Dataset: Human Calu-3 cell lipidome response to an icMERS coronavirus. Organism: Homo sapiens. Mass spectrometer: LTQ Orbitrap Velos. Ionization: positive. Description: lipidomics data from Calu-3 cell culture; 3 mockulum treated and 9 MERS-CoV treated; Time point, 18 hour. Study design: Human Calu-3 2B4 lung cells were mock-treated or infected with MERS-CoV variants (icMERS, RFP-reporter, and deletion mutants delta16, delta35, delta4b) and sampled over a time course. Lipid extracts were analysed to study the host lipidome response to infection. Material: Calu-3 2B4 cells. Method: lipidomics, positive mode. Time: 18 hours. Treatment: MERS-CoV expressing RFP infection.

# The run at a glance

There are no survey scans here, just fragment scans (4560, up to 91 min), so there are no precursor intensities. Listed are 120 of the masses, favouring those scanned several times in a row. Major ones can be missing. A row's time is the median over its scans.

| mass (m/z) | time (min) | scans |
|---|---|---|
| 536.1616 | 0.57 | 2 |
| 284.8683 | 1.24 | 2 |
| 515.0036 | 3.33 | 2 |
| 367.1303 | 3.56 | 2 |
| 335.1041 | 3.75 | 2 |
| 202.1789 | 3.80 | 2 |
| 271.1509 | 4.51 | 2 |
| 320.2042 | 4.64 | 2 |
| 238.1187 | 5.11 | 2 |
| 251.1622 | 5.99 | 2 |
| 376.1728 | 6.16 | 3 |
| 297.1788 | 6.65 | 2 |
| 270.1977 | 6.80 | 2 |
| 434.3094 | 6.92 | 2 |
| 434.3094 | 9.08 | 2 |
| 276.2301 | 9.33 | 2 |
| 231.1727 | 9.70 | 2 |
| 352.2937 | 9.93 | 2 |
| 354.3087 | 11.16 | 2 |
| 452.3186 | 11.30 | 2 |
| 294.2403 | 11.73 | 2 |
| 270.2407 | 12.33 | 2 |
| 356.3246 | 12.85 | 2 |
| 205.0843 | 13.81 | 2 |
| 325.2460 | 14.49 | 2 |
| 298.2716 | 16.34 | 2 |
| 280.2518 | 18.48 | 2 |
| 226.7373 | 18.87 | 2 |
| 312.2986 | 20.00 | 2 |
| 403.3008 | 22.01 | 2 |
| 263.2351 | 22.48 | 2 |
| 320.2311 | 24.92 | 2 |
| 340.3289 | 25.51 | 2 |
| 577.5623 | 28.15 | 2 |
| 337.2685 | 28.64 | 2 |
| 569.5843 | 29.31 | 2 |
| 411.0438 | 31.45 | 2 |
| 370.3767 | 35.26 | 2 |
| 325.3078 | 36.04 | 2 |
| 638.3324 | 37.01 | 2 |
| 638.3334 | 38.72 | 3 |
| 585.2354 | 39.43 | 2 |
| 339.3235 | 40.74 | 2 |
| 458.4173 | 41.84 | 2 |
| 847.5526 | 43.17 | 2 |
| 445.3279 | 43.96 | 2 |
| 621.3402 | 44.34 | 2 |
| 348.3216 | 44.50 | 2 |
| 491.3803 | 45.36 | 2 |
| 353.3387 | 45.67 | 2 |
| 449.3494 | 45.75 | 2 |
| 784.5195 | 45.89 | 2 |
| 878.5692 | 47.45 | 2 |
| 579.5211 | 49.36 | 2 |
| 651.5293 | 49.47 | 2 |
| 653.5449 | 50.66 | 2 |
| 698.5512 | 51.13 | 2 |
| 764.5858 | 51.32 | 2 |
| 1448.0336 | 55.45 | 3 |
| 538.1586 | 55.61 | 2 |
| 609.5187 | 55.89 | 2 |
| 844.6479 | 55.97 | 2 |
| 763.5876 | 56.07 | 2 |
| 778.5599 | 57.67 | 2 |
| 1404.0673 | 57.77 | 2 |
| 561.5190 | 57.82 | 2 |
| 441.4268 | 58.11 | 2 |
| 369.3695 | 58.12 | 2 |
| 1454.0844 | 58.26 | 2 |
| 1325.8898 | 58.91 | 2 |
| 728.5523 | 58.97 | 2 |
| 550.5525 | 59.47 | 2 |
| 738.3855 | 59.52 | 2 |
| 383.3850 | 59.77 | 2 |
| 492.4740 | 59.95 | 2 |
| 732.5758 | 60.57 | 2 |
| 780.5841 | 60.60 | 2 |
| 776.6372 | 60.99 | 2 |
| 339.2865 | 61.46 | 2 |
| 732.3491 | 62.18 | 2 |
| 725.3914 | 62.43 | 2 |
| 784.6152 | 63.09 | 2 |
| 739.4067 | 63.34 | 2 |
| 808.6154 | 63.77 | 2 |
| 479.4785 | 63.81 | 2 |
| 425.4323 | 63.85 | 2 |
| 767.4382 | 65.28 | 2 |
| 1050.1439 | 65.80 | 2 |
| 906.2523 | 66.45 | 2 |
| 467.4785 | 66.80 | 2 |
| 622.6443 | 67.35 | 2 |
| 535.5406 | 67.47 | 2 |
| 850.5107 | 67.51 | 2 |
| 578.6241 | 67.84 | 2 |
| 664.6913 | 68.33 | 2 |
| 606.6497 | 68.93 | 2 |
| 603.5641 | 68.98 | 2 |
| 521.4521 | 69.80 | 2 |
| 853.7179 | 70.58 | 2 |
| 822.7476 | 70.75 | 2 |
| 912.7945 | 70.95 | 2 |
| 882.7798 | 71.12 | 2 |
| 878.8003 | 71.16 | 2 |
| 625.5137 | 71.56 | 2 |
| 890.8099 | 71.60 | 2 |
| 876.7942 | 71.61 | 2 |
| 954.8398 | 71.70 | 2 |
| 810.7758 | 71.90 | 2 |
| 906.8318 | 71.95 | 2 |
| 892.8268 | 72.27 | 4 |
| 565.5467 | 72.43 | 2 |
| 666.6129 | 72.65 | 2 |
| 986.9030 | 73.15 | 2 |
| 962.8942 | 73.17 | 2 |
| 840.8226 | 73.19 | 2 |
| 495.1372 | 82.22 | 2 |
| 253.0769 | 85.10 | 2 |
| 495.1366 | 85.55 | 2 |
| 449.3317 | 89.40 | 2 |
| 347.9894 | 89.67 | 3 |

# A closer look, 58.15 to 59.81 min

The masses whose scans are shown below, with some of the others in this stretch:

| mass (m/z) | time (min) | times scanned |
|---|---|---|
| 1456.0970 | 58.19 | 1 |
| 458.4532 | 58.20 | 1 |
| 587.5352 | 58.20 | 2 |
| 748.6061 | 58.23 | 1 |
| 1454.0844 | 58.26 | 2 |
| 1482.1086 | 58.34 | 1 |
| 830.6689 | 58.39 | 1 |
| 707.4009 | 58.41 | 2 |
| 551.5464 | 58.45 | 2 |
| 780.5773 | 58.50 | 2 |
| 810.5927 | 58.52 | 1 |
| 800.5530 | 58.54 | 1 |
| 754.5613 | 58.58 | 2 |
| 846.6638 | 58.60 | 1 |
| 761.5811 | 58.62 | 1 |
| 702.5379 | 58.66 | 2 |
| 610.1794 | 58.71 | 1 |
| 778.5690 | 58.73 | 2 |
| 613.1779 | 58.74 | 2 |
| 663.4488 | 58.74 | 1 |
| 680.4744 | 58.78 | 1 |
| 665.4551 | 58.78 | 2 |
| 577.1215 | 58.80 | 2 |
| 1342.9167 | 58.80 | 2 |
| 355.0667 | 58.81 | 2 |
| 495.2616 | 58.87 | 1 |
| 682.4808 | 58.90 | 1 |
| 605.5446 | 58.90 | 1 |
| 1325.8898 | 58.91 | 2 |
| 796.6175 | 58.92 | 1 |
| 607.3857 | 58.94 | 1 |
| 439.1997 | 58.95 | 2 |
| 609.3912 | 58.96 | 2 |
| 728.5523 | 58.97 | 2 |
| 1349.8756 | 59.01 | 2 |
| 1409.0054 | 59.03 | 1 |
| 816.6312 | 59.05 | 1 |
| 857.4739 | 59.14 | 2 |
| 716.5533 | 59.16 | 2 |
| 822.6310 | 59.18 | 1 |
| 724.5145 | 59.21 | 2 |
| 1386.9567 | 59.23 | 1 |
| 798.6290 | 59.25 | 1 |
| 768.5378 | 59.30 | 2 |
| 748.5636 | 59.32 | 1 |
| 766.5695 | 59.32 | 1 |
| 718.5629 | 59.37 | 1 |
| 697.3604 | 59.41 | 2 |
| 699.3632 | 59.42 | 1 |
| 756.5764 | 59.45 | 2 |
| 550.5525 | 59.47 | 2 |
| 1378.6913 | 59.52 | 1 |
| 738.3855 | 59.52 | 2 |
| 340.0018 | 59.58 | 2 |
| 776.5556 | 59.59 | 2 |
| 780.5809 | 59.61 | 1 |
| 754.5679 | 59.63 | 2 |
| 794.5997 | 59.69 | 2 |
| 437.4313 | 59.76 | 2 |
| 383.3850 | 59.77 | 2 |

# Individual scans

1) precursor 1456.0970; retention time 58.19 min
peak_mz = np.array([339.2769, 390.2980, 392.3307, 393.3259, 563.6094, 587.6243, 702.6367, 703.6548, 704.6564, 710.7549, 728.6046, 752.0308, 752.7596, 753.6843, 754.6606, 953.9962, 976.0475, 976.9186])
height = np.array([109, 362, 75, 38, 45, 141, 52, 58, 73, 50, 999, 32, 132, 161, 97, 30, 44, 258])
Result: Tentative composition C82H157N2O14P2+. This ion alone may not settle the call. Some main peaks are unassigned, so the spectrum may be mixed.

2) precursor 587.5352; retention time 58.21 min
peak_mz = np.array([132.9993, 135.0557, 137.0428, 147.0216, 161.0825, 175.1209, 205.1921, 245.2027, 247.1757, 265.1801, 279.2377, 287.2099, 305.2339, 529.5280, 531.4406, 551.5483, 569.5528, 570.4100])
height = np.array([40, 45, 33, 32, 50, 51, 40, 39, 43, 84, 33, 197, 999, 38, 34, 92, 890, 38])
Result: Tentative composition C39H71O3+. This scan alone may not settle the call. Some main peaks are unassigned, so the spectrum may be mixed.

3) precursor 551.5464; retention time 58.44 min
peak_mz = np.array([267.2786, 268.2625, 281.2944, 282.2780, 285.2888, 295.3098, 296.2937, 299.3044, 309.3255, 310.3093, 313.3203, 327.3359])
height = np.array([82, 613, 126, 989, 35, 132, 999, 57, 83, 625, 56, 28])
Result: Tentatively N-[2-(hexadecanoylamino)ethyl]heptadecanamide, CCCCCCCCCCCCCCCCC(=O)NCCNC(=O)CCCCCCCCCCCCCCC or a related isomer (C35H70N2O2, [M+H]+). (p = 0.57). Class: Fatty Acyls.
Assigned peaks:
m/z 313.3203 C19H41N2O+
m/z 310.3093 C20H40NO+
m/z 309.3255 C20H41N2+
m/z 299.3044 C18H39N2O+
m/z 296.2937 C19H38NO+
m/z 295.3098 C19H39N2+
m/z 282.2780 C18H36NO+
m/z 281.2944 C18H37N2+
m/z 268.2625 C17H34NO+
m/z 267.2786 C17H35N2+

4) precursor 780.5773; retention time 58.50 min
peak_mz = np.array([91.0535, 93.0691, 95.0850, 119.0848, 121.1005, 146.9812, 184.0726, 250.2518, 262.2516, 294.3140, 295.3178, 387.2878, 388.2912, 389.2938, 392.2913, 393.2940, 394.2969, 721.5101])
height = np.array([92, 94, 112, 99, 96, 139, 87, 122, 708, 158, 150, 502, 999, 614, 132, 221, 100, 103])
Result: Tentative composition C45H81NO7P+. The selected precursor is its M+2 isotope peak. (p = 0.56)

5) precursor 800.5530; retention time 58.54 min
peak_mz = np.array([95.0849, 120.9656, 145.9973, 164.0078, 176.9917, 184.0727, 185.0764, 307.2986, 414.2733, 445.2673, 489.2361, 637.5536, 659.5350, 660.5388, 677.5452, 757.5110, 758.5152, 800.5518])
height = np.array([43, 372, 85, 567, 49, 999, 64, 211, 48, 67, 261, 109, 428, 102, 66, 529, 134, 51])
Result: Tentative composition C45H80NNaO7P+. (p = 0.74). Class: Glycerophospholipids.
Assigned peaks:
m/z 800.5518 precursor
m/z 757.5110 C43H75NaO7P+ (C2H5N lost)
m/z 637.5536 C43H73O3+ (C2H7NNaO4P lost)
m/z 489.2361 C25H39NaO6P+
m/z 445.2673 C21H43NaO6P+
m/z 414.2733 C20H42NNaO4P+
m/z 307.2986 C21H39O+
m/z 176.9917 C3H7NaO5P+
m/z 164.0078 C2H8NNaO4P+
m/z 145.9973 C2H6NNaO3P+
m/z 95.0849 C7H11+

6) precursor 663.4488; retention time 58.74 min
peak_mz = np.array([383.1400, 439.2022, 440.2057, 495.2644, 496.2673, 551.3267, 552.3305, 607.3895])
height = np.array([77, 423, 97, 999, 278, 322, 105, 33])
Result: Likely Tris(2,4-di-tert-butylphenyl)phosphate, CC(C)(C)c1ccc(OP(=O)(Oc2ccc(C(C)(C)C)cc2C(C)(C)C)Oc2ccc(C(C)(C)C)cc2C(C)(C)C)c(C(C)(C)C)c1 (C42H63O4P, [M+H]+). (p = 0.84).
Assigned peaks:
m/z 551.3267 C34H48O4P+ (C8H16 lost)
m/z 495.2644 C30H40O4P+ (C12H24 lost)
m/z 439.2022 C26H32O4P+
m/z 383.1400 C22H24O4P+
Possible structures for C42H63O4P [M+H]+ (probability):
Tris(2,4-di-tert-butylphenyl)phosphate, CC(C)(C)c1ccc(OP(=O)(Oc2ccc(C(C)(C)C)cc2C(C)(C)C)Oc2ccc(C(C)(C)C)cc2C(C)(C)C)c(C(C)(C)C)c1: 0.84
none of these: 0.16

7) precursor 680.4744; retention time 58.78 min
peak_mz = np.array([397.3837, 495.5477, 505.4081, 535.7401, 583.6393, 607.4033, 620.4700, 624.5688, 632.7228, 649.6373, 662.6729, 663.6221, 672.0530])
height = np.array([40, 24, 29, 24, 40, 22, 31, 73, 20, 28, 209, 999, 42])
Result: Tentative composition C42H67NO4P+. This ion alone may not settle the call. Some main peaks are unassigned, so the spectrum may be mixed.

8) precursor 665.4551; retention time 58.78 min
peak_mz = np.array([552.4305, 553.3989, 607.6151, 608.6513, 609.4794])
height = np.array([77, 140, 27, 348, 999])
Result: Tentative composition C42H64O4P+. The selected precursor is its M+2 isotope peak.

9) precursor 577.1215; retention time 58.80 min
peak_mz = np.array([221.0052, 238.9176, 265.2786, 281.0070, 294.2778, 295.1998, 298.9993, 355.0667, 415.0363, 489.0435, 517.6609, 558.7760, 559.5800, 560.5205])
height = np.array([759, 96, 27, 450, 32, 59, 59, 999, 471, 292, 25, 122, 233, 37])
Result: Reads as siloxane background ion. This scan alone may not settle the call. (p = 0.93)

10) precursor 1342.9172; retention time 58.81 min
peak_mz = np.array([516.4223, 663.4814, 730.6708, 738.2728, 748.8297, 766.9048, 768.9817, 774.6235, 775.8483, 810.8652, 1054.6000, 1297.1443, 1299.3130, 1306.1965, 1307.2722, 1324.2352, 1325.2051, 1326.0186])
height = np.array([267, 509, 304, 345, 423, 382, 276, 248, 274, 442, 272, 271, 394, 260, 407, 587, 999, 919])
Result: Tentative composition C84H130NO8P2+. This ion alone may not settle the call. Some main peaks are unassigned, so the spectrum may be mixed.

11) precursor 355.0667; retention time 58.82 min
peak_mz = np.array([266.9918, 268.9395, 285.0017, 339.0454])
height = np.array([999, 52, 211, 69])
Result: Reads as siloxane background ion. This scan alone may not settle the call. (p = 0.93)

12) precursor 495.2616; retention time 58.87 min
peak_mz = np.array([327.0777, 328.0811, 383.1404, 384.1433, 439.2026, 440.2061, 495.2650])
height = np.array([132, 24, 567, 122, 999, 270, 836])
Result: [M+H]+ of C30H39O4P; best candidate, uncertain: tris(4-tert-butylphenyl) phosphate, CC(C)(C)c1ccc(OP(=O)(Oc2ccc(C(C)(C)C)cc2)Oc2ccc(C(C)(C)C)cc2)cc1. (p = 0.54).
Assigned peaks:
m/z 495.2650 precursor
m/z 439.2026 C26H32O4P+ (C4H8 lost)
m/z 383.1404 C22H24O4P+ (C8H16 lost)
m/z 327.0777 C18H16O4P+ (C12H24 lost)
Possible structures for C30H39O4P [M+H]+ (probability):
tris(4-tert-butylphenyl) phosphate, CC(C)(C)c1ccc(OP(=O)(Oc2ccc(C(C)(C)C)cc2)Oc2ccc(C(C)(C)C)cc2)cc1: 0.54
Tris(tert-butylphenyl) phosphate, CC(C)(C)c1ccccc1OP(=O)(Oc1ccccc1C(C)(C)C)Oc1ccccc1C(C)(C)C: 0.09
tris[4-(2-methylpropyl)phenyl] phosphate, CC(C)Cc1ccc(OP(=O)(Oc2ccc(CC(C)C)cc2)Oc2ccc(CC(C)C)cc2)cc1: 0.06
none of these: 0.31

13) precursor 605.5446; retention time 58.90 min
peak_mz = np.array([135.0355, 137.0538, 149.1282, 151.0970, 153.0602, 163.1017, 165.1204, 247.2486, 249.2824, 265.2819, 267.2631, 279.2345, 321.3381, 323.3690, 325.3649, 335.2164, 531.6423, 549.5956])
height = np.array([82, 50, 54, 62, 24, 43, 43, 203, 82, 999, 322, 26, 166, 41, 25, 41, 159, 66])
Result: Composition C39H73O4+; not identified further. This scan alone may not settle the call.

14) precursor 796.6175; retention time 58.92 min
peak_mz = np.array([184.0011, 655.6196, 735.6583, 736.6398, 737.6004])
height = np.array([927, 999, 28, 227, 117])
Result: Tentative composition C46H87NO7P+. This scan alone may not settle the call.

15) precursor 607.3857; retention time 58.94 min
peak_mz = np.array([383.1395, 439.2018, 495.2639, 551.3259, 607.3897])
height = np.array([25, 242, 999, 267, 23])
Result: C38H56O4P+; most likely C38H55O4P as [M+H]+. No structure assigned. (p = 0.88).
Assigned peaks:
m/z 607.3897 precursor
m/z 551.3259 C34H48O4P+ (C4H8 lost)
m/z 495.2639 C30H40O4P+ (C8H16 lost)
m/z 439.2018 C26H32O4P+ (C12H24 lost)
Possible structures for C38H55O4P [M+H]+ (probability):
CC(C)(C)c1ccc(OP(=O)(Oc2ccc(C(C)(C)C)cc2C(C)(C)C)Oc2ccc(C(C)(C)C)cc2C(C)(C)C)cc1 (in silico): 0.16
(2-tert-butylphenyl) bis(2,4-ditert-butylphenyl) phosphate, CC(C)(C)c1ccc(OP(=O)(Oc2ccccc2C(C)(C)C)Oc2ccc(C(C)(C)C)cc2C(C)(C)C)c(C(C)(C)C)c1: 0.04
none of these: 0.80

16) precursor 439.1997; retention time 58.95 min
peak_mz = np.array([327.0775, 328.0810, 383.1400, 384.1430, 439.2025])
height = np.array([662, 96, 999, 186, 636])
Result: Tentative composition C26H32O4P+. Possibly formed in the source. (p = 0.78).
Assigned peaks:
m/z 439.2025 precursor
m/z 383.1400 C22H24O4P+ (C4H8 lost)
m/z 327.0775 C18H16O4P+ (C8H16 lost)

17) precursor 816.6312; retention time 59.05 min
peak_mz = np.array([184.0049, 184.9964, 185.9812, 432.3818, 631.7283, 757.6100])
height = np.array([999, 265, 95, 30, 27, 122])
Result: Tentative composition C46H89NO8P+. The selected precursor is its M+2 isotope peak.

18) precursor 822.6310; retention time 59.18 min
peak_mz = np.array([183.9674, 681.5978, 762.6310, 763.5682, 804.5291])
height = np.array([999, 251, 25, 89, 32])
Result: Tentative composition C48H89NO7P+. This scan alone may not settle the call. Some main peaks are unassigned, so the spectrum may be mixed.

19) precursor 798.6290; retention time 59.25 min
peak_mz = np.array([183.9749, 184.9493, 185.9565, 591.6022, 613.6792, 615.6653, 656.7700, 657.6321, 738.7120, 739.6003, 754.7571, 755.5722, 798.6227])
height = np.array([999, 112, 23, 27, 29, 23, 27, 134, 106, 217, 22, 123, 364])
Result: Tentative composition C46H89NO7P+. This scan alone may not settle the call. Some main peaks are unassigned, so the spectrum may be mixed.

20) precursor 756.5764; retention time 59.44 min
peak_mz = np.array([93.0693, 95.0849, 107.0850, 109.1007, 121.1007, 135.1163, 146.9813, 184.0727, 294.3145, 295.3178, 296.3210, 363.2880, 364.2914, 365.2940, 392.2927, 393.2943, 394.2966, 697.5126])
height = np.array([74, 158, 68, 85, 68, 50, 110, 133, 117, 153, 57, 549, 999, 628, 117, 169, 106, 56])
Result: Small ions: 121.1007 C9H13+, 109.1007 C8H13+, 107.0850 C8H11+, 95.0849 C7H11+, 93.0693 C7H9+.

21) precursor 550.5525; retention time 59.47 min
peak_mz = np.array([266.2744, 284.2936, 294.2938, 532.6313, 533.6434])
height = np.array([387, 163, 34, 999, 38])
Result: Tentative composition C36H72NO2+. Some main peaks are unassigned, so the spectrum may be mixed.

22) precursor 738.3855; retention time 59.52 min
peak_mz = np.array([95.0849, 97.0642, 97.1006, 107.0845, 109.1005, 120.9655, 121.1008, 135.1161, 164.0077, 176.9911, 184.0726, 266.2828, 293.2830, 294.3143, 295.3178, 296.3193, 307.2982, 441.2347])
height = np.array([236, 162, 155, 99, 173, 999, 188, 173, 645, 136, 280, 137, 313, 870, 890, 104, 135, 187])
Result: Small ions: 135.1161 C10H15+, 121.1008 C9H13+, 109.1005 C8H13+, 107.0845 C8H11+, 97.1006 C7H13+, 97.0642 C6H9O+, 95.0849 C7H11+.

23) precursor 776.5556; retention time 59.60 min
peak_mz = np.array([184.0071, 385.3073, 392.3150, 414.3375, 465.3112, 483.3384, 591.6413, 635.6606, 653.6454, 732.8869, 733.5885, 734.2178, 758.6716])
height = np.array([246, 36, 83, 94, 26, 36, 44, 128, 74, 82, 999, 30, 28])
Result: Tentative composition C45H79NO7P+. This scan alone may not settle the call.

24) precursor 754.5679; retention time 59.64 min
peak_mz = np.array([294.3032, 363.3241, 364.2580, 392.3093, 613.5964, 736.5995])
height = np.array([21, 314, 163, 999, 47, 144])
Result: Tentative composition C43H81NO7P+. This scan alone may not settle the call.

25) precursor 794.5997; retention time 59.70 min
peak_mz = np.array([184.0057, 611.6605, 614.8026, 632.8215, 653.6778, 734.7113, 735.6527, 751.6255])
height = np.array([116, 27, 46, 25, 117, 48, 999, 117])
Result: Composition C46H85NO7P+; not identified further. This scan alone may not settle the call. Some main peaks are unassigned, so the spectrum may be mixed.

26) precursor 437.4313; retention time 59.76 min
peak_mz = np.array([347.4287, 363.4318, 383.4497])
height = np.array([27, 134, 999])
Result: Tentative composition C29H57O2+. This ion alone may not settle the call. Some main peaks are unassigned, so the spectrum may be mixed.

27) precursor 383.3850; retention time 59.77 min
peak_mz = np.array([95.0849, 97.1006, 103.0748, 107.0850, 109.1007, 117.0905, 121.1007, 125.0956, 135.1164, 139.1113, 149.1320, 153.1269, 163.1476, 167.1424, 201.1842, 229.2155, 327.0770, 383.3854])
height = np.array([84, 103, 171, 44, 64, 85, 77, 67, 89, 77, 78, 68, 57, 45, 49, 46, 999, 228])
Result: C25H51O2+; most likely C25H50O2 as [M+H]+. No structure assigned.

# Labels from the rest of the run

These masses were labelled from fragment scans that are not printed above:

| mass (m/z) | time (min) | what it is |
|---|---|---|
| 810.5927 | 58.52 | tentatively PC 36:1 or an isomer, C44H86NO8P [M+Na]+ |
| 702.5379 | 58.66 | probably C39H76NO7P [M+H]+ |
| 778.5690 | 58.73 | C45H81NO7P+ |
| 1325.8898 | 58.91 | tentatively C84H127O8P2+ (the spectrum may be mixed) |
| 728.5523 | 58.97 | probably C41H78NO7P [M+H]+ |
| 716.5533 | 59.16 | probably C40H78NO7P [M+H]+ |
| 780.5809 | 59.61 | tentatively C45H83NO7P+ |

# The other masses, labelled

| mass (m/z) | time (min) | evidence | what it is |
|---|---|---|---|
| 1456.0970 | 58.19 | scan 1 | tentatively C82H157N2O14P2+ (the spectrum may be mixed) |
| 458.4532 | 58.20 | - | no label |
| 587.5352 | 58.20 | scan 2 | tentatively C39H71O3+ (the spectrum may be mixed) |
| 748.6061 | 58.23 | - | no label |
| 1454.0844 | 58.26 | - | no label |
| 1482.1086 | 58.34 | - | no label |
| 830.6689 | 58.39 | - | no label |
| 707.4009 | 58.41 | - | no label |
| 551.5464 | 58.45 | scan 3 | tentatively N-[2-(hexadecanoylamino)ethyl]heptadecanamide or an isomer, C35H70N2O2 [M+H]+, usually a lab contaminant |
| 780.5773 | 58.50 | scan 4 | perhaps an isotope peak of C45H81NO7P+ |
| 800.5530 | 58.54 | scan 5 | tentatively C45H80NNaO7P+ |
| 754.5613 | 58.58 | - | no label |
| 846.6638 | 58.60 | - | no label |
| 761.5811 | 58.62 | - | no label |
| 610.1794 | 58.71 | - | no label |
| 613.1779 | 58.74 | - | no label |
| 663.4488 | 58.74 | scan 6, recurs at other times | likely Tris(2,4-di-tert-butylphenyl)phosphate, C42H63O4P [M+H]+, usually a lab contaminant (perhaps background, or a peak's tail) |
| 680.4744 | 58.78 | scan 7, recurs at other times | tentatively C42H67NO4P+ (the spectrum may be mixed) (perhaps background, or a peak's tail) |
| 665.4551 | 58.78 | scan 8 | perhaps an isotope peak of C42H64O4P+ |
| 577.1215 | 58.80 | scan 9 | probably a siloxane background ion |
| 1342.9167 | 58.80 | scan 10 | tentatively C84H130NO8P2+ (the spectrum may be mixed) |
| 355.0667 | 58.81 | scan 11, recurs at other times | probably a siloxane background ion (perhaps background, or a peak's tail) |
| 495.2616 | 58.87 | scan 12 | tentatively tris(4-tert-butylphenyl) phosphate, C30H39O4P [M+H]+, usually a lab contaminant |
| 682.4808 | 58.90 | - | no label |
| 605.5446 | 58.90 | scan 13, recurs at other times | probably C39H73O4+ (perhaps background, or a peak's tail) |
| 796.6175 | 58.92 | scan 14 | tentatively C46H87NO7P+ |
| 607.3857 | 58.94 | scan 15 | probably C38H55O4P [M+H]+ |
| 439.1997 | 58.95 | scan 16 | tentatively C26H32O4P+ |
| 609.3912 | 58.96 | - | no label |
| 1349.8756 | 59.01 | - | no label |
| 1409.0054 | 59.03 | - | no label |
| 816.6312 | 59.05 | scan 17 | perhaps an isotope peak of C46H89NO8P+ |
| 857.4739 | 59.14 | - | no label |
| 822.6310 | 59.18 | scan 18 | tentatively C48H89NO7P+ (the spectrum may be mixed) |
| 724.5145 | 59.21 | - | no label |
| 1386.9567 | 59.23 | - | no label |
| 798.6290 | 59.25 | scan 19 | tentatively C46H89NO7P+ (the spectrum may be mixed) |
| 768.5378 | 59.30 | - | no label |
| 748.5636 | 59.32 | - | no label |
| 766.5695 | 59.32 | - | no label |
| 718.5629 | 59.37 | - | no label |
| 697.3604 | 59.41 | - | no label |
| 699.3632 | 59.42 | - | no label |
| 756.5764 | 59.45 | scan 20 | no label |
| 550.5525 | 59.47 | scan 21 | tentatively C36H72NO2+ (the spectrum may be mixed) |
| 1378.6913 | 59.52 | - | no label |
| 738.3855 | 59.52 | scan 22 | no label |
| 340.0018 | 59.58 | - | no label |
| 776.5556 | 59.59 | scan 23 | tentatively C45H79NO7P+ |
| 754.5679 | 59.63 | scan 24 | tentatively C43H81NO7P+ |
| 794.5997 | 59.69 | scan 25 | probably C46H85NO7P+ (the spectrum may be mixed) |
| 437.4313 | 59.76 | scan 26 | tentatively C29H57O2+ (the spectrum may be mixed) |
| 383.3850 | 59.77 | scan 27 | probably C25H50O2 [M+H]+ |